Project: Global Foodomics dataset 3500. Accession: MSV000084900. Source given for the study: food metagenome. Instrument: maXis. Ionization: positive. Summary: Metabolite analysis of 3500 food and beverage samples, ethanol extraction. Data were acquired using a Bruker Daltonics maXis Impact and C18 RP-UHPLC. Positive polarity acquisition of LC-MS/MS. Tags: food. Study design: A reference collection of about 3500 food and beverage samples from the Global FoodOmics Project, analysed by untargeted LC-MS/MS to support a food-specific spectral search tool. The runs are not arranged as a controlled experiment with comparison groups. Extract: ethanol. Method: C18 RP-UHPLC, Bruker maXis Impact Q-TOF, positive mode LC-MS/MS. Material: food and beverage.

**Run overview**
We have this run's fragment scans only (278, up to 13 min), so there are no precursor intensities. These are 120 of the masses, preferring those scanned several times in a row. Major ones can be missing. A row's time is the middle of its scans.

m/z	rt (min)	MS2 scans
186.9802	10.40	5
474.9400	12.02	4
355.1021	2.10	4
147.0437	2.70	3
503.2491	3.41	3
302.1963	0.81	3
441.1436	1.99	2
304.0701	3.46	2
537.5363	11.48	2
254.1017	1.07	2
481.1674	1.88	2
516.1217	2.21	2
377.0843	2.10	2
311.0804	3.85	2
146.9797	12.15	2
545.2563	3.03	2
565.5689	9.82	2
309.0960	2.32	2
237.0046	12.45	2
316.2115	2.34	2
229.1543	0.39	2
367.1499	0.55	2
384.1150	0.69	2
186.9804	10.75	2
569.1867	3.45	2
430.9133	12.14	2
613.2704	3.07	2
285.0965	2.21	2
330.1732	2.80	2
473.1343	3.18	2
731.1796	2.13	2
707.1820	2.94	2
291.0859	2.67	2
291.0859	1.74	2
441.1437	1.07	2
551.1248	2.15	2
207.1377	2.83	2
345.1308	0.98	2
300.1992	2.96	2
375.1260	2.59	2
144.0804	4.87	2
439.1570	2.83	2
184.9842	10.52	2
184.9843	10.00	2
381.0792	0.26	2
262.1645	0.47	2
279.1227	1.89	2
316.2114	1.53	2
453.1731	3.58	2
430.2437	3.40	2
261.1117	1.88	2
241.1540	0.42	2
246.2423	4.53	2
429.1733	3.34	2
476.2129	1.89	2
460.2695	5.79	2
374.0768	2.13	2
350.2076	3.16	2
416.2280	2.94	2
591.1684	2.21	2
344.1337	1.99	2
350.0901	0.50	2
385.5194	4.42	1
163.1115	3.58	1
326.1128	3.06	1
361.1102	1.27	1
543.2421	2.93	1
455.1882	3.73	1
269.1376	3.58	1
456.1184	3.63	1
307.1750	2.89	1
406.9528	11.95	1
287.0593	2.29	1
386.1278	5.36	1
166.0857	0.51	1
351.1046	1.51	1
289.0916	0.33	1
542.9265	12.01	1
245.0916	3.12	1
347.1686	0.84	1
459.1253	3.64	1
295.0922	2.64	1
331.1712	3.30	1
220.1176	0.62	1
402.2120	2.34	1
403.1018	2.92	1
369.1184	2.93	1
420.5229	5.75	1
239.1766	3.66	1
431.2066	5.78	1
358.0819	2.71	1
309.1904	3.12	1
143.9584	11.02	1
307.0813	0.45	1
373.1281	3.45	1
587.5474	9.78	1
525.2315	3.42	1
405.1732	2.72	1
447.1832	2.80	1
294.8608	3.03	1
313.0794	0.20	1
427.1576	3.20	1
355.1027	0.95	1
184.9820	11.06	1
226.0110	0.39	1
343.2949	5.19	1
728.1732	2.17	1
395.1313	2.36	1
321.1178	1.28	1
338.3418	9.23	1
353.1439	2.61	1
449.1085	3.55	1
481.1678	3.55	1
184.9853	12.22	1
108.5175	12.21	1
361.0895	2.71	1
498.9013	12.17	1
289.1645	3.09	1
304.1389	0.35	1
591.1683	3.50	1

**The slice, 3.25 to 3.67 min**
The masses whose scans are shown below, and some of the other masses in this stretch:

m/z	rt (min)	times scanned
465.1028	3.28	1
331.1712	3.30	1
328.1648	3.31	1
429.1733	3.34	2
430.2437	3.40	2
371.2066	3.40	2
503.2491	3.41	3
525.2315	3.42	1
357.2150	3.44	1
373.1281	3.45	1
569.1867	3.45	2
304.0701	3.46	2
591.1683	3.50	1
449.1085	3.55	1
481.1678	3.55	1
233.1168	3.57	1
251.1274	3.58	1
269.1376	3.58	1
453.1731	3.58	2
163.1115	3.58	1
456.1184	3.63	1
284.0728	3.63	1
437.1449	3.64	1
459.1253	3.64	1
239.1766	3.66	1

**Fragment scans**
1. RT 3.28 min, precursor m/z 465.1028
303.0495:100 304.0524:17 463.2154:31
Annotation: The ion is C21H21O12+. Confidence 1.00.
Annotated peaks:
  303.0495: C15H11O7+

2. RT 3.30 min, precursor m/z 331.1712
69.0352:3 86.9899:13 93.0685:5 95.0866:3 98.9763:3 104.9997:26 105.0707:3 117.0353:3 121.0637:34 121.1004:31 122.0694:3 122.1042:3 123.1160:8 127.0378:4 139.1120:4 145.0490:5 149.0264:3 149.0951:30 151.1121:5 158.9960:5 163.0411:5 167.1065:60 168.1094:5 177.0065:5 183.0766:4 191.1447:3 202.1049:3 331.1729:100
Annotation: Ion formula probably C14H28NaO7+. Another ion of the same compound would help confirm this. Confidence 0.68.
Annotated peaks:
  121.0637: C8H9O+
  121.1004: C9H13+
  123.1160: C9H15+
  127.0378: C6H7O3+
  139.1120: C9H15O+
  145.0490: C6H9O4+
  149.0951: C10H13O+
  151.1121: C10H15O+
  167.1065: C10H15O2+
  331.1729: precursor

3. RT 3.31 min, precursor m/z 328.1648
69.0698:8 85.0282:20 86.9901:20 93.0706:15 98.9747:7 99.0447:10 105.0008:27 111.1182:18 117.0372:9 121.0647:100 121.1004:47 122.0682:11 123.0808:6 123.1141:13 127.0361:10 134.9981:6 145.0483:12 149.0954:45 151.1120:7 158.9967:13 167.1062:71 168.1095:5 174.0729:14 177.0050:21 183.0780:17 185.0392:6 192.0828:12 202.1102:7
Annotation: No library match. Formula: undetermined. Small ions: 151.1120 C10H15O+, 123.0808 C8H11O+, 121.1004 C9H13+, 121.0647 C8H9O+, 99.0447 C5H7O2+, 85.0282 C4H5O2+, 69.0698 C5H9+.

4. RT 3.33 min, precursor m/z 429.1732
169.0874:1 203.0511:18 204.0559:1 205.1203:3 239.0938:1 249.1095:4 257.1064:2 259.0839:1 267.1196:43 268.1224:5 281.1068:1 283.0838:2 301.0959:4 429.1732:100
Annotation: C18H30NaO10+; most likely C18H30O10 as [M+Na]+. No structure assigned. Confidence 0.99.
Candidates for C18H30O10 [M+Na]+, with the chance of each:
  CC(CC=CCC(C)C(CC(=O)O)OC1OC(CO)C(O)C(O)C1O)C(=O)O (0.11)
  none of these (0.89)
Annotated peaks:
  203.0511: C6H12NaO6+
  249.1095: C12H18NaO4+
  267.1196: C12H20NaO5+
  429.1732: precursor

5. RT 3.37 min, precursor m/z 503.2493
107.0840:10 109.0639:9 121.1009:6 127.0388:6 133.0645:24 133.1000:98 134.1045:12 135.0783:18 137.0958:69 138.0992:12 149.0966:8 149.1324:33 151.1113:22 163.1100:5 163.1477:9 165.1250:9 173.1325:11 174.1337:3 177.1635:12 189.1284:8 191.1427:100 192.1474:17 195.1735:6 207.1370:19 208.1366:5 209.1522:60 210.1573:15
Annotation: The ion is C24H39O11+. Confidence 1.00.
Annotated peaks:
  109.0639: C7H9O+
  121.1009: C9H13+
  127.0388: C6H7O3+
  133.0645: C9H9O+
  133.1000: C10H13+
  137.0958: C9H13O+
  149.0966: C10H13O+
  149.1324: C11H17+
  151.1113: C10H15O+
  163.1477: C12H19+
  173.1325: C13H17+
  177.1635: C13H21+
  191.1427: C13H19O+
  195.1735: C13H23O+
  207.1370: C13H19O2+
  209.1522: C13H21O2+

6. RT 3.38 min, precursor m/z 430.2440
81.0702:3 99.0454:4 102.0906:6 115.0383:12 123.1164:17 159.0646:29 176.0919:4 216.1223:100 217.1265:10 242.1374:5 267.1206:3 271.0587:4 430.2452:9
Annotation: [M+H]+ of C21H35NO8, probably COC(=O)CCC(=O)OCCN1C(C)(C)CC(OC(=O)CCC(=O)OC)CC1(C)C. Confidence 0.78. Class: Carboxylic acids and derivatives.
Candidates for C21H35NO8 [M+H]+, with the chance of each:
  COC(=O)CCC(=O)OCCN1C(C)(C)CC(OC(=O)CCC(=O)OC)CC1(C)C (0.78)
  none of these (0.22)
Annotated peaks:
  102.0906: C5H12NO+
  115.0383: C5H7O3+ (*C(=O)CCC(=O)OC)
  123.1164: C9H15+
  159.0646: C7H11O4+ (*CCOC(=O)CCC(=O)OC)
  216.1223: C10H18NO4+
  242.1374: C12H20NO4+
  430.2452: precursor

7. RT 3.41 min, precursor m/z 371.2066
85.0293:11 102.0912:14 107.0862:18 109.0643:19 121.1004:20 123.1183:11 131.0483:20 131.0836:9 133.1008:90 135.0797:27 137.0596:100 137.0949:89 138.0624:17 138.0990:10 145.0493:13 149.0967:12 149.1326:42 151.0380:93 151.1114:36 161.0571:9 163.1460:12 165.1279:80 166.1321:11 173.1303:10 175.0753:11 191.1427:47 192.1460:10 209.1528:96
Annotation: C19H31O7+; most likely C19H30O7 as [M+H]+. No structure assigned. Confidence 0.91.
Annotated peaks:
  109.0643: C7H9O+
  121.1004: C9H13+
  131.0483: C9H7O+
  133.1008: C10H13+
  135.0797: C9H11O+
  137.0596: C8H9O2+
  137.0949: C9H13O+
  145.0493: C6H9O4+
  149.1326: C11H17+
  151.0380: C8H7O3+
  151.1114: C10H15O+
  165.1279: C11H17O+
  175.0753: C11H11O2+
  191.1427: C13H19O+
  209.1528: C13H21O2+

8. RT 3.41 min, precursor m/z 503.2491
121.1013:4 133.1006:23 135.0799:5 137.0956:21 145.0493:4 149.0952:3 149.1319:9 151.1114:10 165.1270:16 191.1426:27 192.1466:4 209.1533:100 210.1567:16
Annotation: Tentatively CC1=C(C=CC(C)OC2OC(COC3OCC(O)C(O)C3O)C(O)C(O)C2O)C(C)(C)CC(=O)C1 or a related isomer (C24H38O11, [M+H]+). Confidence 0.51. Class: Fatty Acyls.
Candidates for C24H38O11 [M+H]+, with the chance of each:
  CC1=C(C=CC(C)OC2OC(COC3OCC(O)C(O)C3O)C(O)C(O)C2O)C(C)(C)CC(=O)C1 (0.25)
  CC1=CC(=O)CC(C)(C)C1C=CC(C)OC1OC(COC2OC(CO)C(O)C2O)C(O)C(O)C1O (0.07)
  CC1=C(C=CC(C)OC2OC(CO)C(O)C(O)C2OC2OCC(O)(CO)C2O)C(C)(C)CC(=O)C1 (0.05)
  3-Oxo-alpha-ionol 9-[apiosyl-(1->6)-glucoside], CC1=CC(=O)CC(C)(C)C1C=CC(C)OC1OC(COC2OCC(O)(CO)C2O)C(O)C(O)C1O (0.03)
  none of these (0.60)
Annotated peaks:
  133.1006: C10H13+
  135.0799: C9H11O+
  137.0956: C9H13O+
  149.1319: C11H17+
  151.1114: C10H15O+
  165.1270: C11H17O+
  191.1426: C13H19O+
  209.1533: C13H21O2+

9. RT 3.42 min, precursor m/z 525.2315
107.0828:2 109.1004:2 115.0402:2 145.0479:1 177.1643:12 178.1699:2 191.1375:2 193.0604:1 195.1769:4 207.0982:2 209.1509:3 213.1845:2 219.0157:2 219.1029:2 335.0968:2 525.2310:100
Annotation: Elutes with scan 8, and the two masses fit one molecule, C24H38O11, as [M+H]+ there and [M+Na]+ here. That would make the ion C24H38NaO11+.

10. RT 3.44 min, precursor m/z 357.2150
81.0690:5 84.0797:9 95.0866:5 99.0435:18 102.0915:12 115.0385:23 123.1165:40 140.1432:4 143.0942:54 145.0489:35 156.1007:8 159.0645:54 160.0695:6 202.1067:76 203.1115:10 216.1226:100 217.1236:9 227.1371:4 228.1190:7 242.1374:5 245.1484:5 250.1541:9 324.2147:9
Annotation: Probably not a sample metabolite as such: magnesium adduct ion, MgC17H34N2O2Cl+. Confidence 0.51.

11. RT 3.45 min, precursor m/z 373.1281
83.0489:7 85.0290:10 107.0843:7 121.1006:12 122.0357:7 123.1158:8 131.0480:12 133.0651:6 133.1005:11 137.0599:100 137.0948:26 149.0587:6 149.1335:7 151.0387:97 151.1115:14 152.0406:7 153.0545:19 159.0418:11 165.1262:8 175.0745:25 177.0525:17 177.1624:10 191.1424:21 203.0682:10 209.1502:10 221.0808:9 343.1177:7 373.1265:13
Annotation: C20H21O7+; most likely C20H20O7 as [M+H]+. No structure assigned. Confidence 0.95.
Candidates for C20H20O7 [M+H]+, with the chance of each:
  COc1cc(C2OC(=O)C3C(c4ccc(O)c(OC)c4)OCC23)ccc1O (0.10)
  COc1cc(C2OC(c3ccc(O)c(OC)c3)C3C(=O)OCC23)ccc1O (0.06)
  COc1cc(CC2C(=O)OCC2C(=O)c2ccc(O)c(OC)c2)ccc1O (0.06)
  none of these (0.78)
Annotated peaks:
  83.0489: C5H7O+
  85.0290: C4H5O2+
  107.0843: C8H11+
  121.1006: C9H13+
  123.1158: C9H15+
  131.0480: C9H7O+
  133.0651: C9H9O+
  133.1005: C10H13+
  137.0599: C8H9O2+
  137.0948: C9H13O+
  149.0587: C9H9O2+
  151.0387: C8H7O3+
  151.1115: C10H15O+
  153.0545: C8H9O3+
  175.0745: C11H11O2+
  221.0808: C12H13O4+
  343.1177: C19H19O6+ (CH2O lost)
  373.1265: precursor

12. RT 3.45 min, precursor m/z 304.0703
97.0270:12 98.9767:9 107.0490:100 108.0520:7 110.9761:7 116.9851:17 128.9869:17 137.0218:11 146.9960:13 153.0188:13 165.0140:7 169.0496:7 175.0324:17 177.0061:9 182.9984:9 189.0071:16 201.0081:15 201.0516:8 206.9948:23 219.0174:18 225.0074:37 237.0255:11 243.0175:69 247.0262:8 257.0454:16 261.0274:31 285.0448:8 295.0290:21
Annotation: Probably not a sample metabolite as such: calcium adduct ion, CaC10H18NO7+. Confidence 0.62.

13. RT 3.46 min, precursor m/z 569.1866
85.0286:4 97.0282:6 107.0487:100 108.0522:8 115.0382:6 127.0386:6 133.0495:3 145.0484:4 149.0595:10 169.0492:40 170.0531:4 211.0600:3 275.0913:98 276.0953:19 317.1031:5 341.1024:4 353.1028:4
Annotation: C26H33O14+; most likely C26H32O14 as [M+H]+. No structure assigned. Confidence 1.00.
Annotated peaks:
  85.0286: C4H5O2+
  97.0282: C5H5O2+
  107.0487: C7H7O+
  115.0382: C5H7O3+
  127.0386: C6H7O3+
  145.0484: C6H9O4+
  149.0595: C9H9O2+
  169.0492: C8H9O4+
  275.0913: C15H15O5+
  341.1024: C19H17O6+

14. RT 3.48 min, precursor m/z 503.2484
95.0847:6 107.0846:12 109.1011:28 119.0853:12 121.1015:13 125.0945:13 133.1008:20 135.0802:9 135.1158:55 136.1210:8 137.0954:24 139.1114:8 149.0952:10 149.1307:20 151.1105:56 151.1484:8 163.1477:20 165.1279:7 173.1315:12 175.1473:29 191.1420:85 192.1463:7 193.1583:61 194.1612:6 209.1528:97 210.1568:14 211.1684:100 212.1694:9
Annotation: Level 3: related to the [M+H]+ ion of 2-Cyclohexen-1-one, 3,5,5-trimethyl-4-[3-[(6-O-beta-D-xylopyranosyl-beta-D-glucopyranosyl)oxy]butyl]-, CC1=C(CCC(C)OC2OC(COC3OCC(O)C(O)C3O)C(O)C(O)C2O)C(C)(C)CC(=O)C1, with -H2 (-2.0157 Da). 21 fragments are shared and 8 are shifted. Ion C24H39O11+, neutral C24H38O11. Treat the relationship as a lead only.
Annotated peaks:
  95.0847: C7H11+
  107.0846: C8H11+
  109.1011: C8H13+
  119.0853: C9H11+
  121.1015: C9H13+
  133.1008: C10H13+
  135.0802: C9H11O+
  135.1158: C10H15+
  137.0954: C9H13O+
  139.1114: C9H15O+
  149.0952: C10H13O+
  151.1105: C10H15O+
  151.1484: C11H19+
  163.1477: C12H19+
  173.1315: C13H17+
  175.1473: C13H19+
  191.1420: C13H19O+
  193.1583: C13H21O+
  209.1528: C13H21O2+
  211.1684: C13H23O2+

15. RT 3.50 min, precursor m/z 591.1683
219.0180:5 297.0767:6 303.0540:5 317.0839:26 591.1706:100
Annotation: Appears at about the same time as scan 13, and together they fit one molecule, C26H32O14, as [M+H]+ there and [M+Na]+ here. The ion is then C26H32NaO14+.
Annotated peaks:
  297.0767: C8H18NaO10+
  303.0540: C8H15O12+
  591.1706: precursor

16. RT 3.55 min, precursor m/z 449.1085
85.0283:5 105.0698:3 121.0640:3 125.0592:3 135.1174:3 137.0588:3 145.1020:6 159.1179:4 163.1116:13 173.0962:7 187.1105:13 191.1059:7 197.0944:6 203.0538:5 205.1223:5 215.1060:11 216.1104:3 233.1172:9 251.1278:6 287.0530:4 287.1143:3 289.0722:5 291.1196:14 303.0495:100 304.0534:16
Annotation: The ion is C21H21O11+. Confidence 1.00.
Annotated peaks:
  85.0283: C4H5O2+
  163.1116: C11H15O+
  173.0962: C12H13O+
  187.1105: C13H15O+
  191.1059: C12H15O2+
  197.0944: C14H13O+
  203.0538: C8H11O6+
  205.1223: C13H17O2+
  215.1060: C14H15O2+
  233.1172: C14H17O3+
  303.0495: C15H11O7+

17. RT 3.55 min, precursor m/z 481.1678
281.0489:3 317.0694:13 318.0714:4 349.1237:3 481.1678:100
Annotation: The ion is C21H30NaO11+. A better scan would help confirm this.

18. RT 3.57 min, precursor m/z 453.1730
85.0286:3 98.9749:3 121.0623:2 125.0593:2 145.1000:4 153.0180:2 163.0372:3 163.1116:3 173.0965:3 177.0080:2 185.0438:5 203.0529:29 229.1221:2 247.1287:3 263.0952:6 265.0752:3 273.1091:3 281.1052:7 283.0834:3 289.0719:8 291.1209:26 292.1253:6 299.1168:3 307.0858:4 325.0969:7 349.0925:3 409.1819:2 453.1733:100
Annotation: C20H30NaO10+; most likely C20H30O10 as [M+Na]+. No structure assigned. Confidence 0.94.
Annotated peaks:
  85.0286: C4H5O2+
  121.0623: C6H10NaO+
  125.0593: C7H9O2+
  145.1000: C11H13+
  153.0180: C7H5O4+
  163.1116: C11H15O+
  173.0965: C12H13O+
  185.0438: C8H9O5+
  203.0529: C6H12NaO6+
  229.1221: C15H17O2+
  247.1287: C13H20NaO3+
  273.1091: C14H18NaO4+
  409.1819: C19H30NaO8+ (CO2 lost)
  453.1733: precursor

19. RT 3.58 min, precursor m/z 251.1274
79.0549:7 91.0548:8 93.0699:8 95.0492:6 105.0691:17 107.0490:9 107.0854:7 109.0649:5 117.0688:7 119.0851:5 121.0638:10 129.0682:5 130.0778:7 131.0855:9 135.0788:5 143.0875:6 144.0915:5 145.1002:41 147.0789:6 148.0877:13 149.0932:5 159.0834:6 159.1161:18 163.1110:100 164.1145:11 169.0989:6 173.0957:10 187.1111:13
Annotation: C14H19O4+; most likely C14H18O4 as [M+H]+. No structure assigned. Confidence 0.74.
Annotated peaks:
  79.0549: C6H7+
  91.0548: C7H7+
  93.0699: C7H9+
  95.0492: C6H7O+
  105.0691: C8H9+
  107.0490: C7H7O+
  107.0854: C8H11+
  109.0649: C7H9O+
  117.0688: C9H9+
  119.0851: C9H11+
  121.0638: C8H9O+
  131.0855: C10H11+
  145.1002: C11H13+
  147.0789: C10H11O+
  148.0877: C10H12O+•
  159.1161: C12H15+ (C2H4O4 lost)
  163.1110: C11H15O+ (C3H4O3 lost)
  173.0957: C12H13O+ (C2H6O3 lost)
  187.1111: C13H15O+ (CH2O2 + H2O lost)

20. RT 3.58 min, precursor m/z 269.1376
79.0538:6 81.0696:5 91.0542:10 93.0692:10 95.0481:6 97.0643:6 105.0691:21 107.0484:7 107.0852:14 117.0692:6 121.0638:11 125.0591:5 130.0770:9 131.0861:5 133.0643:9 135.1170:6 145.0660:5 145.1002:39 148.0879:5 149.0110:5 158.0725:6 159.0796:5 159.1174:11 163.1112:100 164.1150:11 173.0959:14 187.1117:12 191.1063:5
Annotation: C14H21O5+; most likely C14H20O5 as [M+H]+. No structure assigned. Confidence 0.97.
Annotated peaks:
  79.0538: C6H7+
  81.0696: C6H9+
  91.0542: C7H7+
  93.0692: C7H9+
  95.0481: C6H7O+
  97.0643: C6H9O+
  105.0691: C8H9+
  107.0484: C7H7O+
  107.0852: C8H11+
  117.0692: C9H9+
  121.0638: C8H9O+
  125.0591: C7H9O2+
  133.0643: C9H9O+
  135.1170: C10H15+
  145.1002: C11H13+
  159.0796: C11H11O+
  163.1112: C11H15O+
  173.0959: C12H13O+
  187.1117: C13H15O+
  191.1063: C12H15O2+ (C2H6O3 lost)

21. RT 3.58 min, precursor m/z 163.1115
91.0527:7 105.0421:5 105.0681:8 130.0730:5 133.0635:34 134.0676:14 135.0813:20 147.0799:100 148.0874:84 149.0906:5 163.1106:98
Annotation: The ion is C11H15O+. Confidence 0.97.
Annotated peaks:
  133.0635: C9H9O+ (C2H6 lost)
  147.0799: C10H11O+ (CH4 lost)
  148.0874: C10H12O+•
  163.1106: precursor

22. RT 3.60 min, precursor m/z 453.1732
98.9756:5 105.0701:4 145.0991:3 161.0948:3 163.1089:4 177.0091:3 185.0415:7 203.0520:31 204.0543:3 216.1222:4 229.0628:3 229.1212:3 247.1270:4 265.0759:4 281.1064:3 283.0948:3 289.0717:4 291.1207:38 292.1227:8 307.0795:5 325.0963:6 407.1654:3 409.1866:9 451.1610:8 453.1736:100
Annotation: C20H30NaO10+; most likely C20H30O10 as [M+Na]+. No structure assigned. Confidence 0.96.
Annotated peaks:
  105.0701: C8H9+
  161.0948: C11H13O+
  163.1089: C9H16NaO+
  185.0415: C6H10NaO5+
  203.0520: C6H12NaO6+
  229.1212: C15H17O2+
  283.0948: C17H15O4+
  307.0795: C13H16NaO7+
  407.1654: C19H28NaO8+ (CH2O2 lost)
  453.1736: precursor

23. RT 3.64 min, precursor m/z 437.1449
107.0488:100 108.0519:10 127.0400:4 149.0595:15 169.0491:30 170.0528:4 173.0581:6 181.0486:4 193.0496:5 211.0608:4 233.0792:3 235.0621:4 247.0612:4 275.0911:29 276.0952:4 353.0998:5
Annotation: Level 2: Phloridzin | C21H24O10 | [M+H]+ | Oc1cc(O)cc(OC2OC(CO)C(O)C(O)C2O)c1C(=O)CCc1ccc(O)cc1 A positional isomer or stereoisomer could give the same spectrum.
Annotated peaks:
  107.0488: C7H7O+
  149.0595: C9H9O2+
  169.0491: C8H9O4+
  173.0581: C11H9O2+
  181.0486: C9H9O4+
  193.0496: C10H9O4+
  233.0792: C13H13O4+
  275.0911: C15H15O5+
  353.0998: C20H17O6+

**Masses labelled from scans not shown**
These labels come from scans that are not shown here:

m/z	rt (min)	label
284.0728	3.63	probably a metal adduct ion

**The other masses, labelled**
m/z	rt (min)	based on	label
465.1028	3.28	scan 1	C21H21O12+
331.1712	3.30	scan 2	tentatively C14H28NaO7+
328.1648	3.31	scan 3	unknown
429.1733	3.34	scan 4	probably C18H30O10 [M+Na]+
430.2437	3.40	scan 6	likely COC(=O)CCC(=O)OCCN1C(C)(C)CC(OC(=O)CCC(=O)OC)CC1(C)C, C21H35NO8 [M+H]+, usually a lab contaminant
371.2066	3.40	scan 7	probably C19H30O7 [M+H]+
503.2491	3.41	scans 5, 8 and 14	tentatively CC1=C(C=CC(C)OC2OC(COC3OCC(O)C(O)C3O)C(O)C(O)C2O)C(C)(C)CC(=O)C1 or an isomer, C24H38O11 [M+H]+
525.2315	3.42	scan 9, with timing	probably [M+Na]+ of the molecule that gives 503.2491 (C24H38O11)
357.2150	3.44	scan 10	probably a magnesium adduct ion
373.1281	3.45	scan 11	probably C20H20O7 [M+H]+
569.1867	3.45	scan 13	probably C26H32O14 [M+H]+
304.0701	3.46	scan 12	probably a calcium adduct ion
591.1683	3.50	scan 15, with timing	probably [M+Na]+ of the molecule that gives 569.1867 (C26H32O14)
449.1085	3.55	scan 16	C21H21O11+
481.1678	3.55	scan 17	probably C21H30NaO11+
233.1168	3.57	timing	probably [M+H-2H2O]+ of the molecule that gives 269.1376 (C14H20O5)
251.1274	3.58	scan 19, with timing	probably [M+H-H2O]+ of the molecule that gives 269.1376 (C14H20O5)
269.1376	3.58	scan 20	probably C14H20O5 [M+H]+
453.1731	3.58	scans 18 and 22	probably C20H30O10 [M+Na]+
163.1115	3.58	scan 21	C11H15O+
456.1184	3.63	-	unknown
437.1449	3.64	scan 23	putatively Phloridzin or an isomer, C21H24O10 [M+H]+
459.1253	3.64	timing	probably [M+Na]+ of the molecule that gives 437.1449 (putatively Phloridzin or an isomer)
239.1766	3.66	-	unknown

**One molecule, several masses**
- At 3.41 min, 2 masses probably come from one molecule, tentatively CC1=C(C=CC(C)OC2OC(COC3OCC(O)C(O)C3O)C(O)C(O)C2O)C(C)(C)CC(=O)C1 or an isomer (C24H38O11): 503.2491 [M+H]+ and 525.2315 [M+Na]+.
- At 3.45 min, 2 masses probably come from one molecule, C26H32O14: 569.1867 [M+H]+ and 591.1683 [M+Na]+.
- At 3.58 min, 3 masses probably come from one molecule, C14H20O5: 269.1376 [M+H]+, 251.1274 [M+H-H2O]+ and 233.1168 [M+H-2H2O]+.
- At 3.64 min, 2 masses probably come from one molecule, putatively Phloridzin or an isomer (C21H24O10): 437.1449 [M+H]+ and 459.1253 [M+Na]+.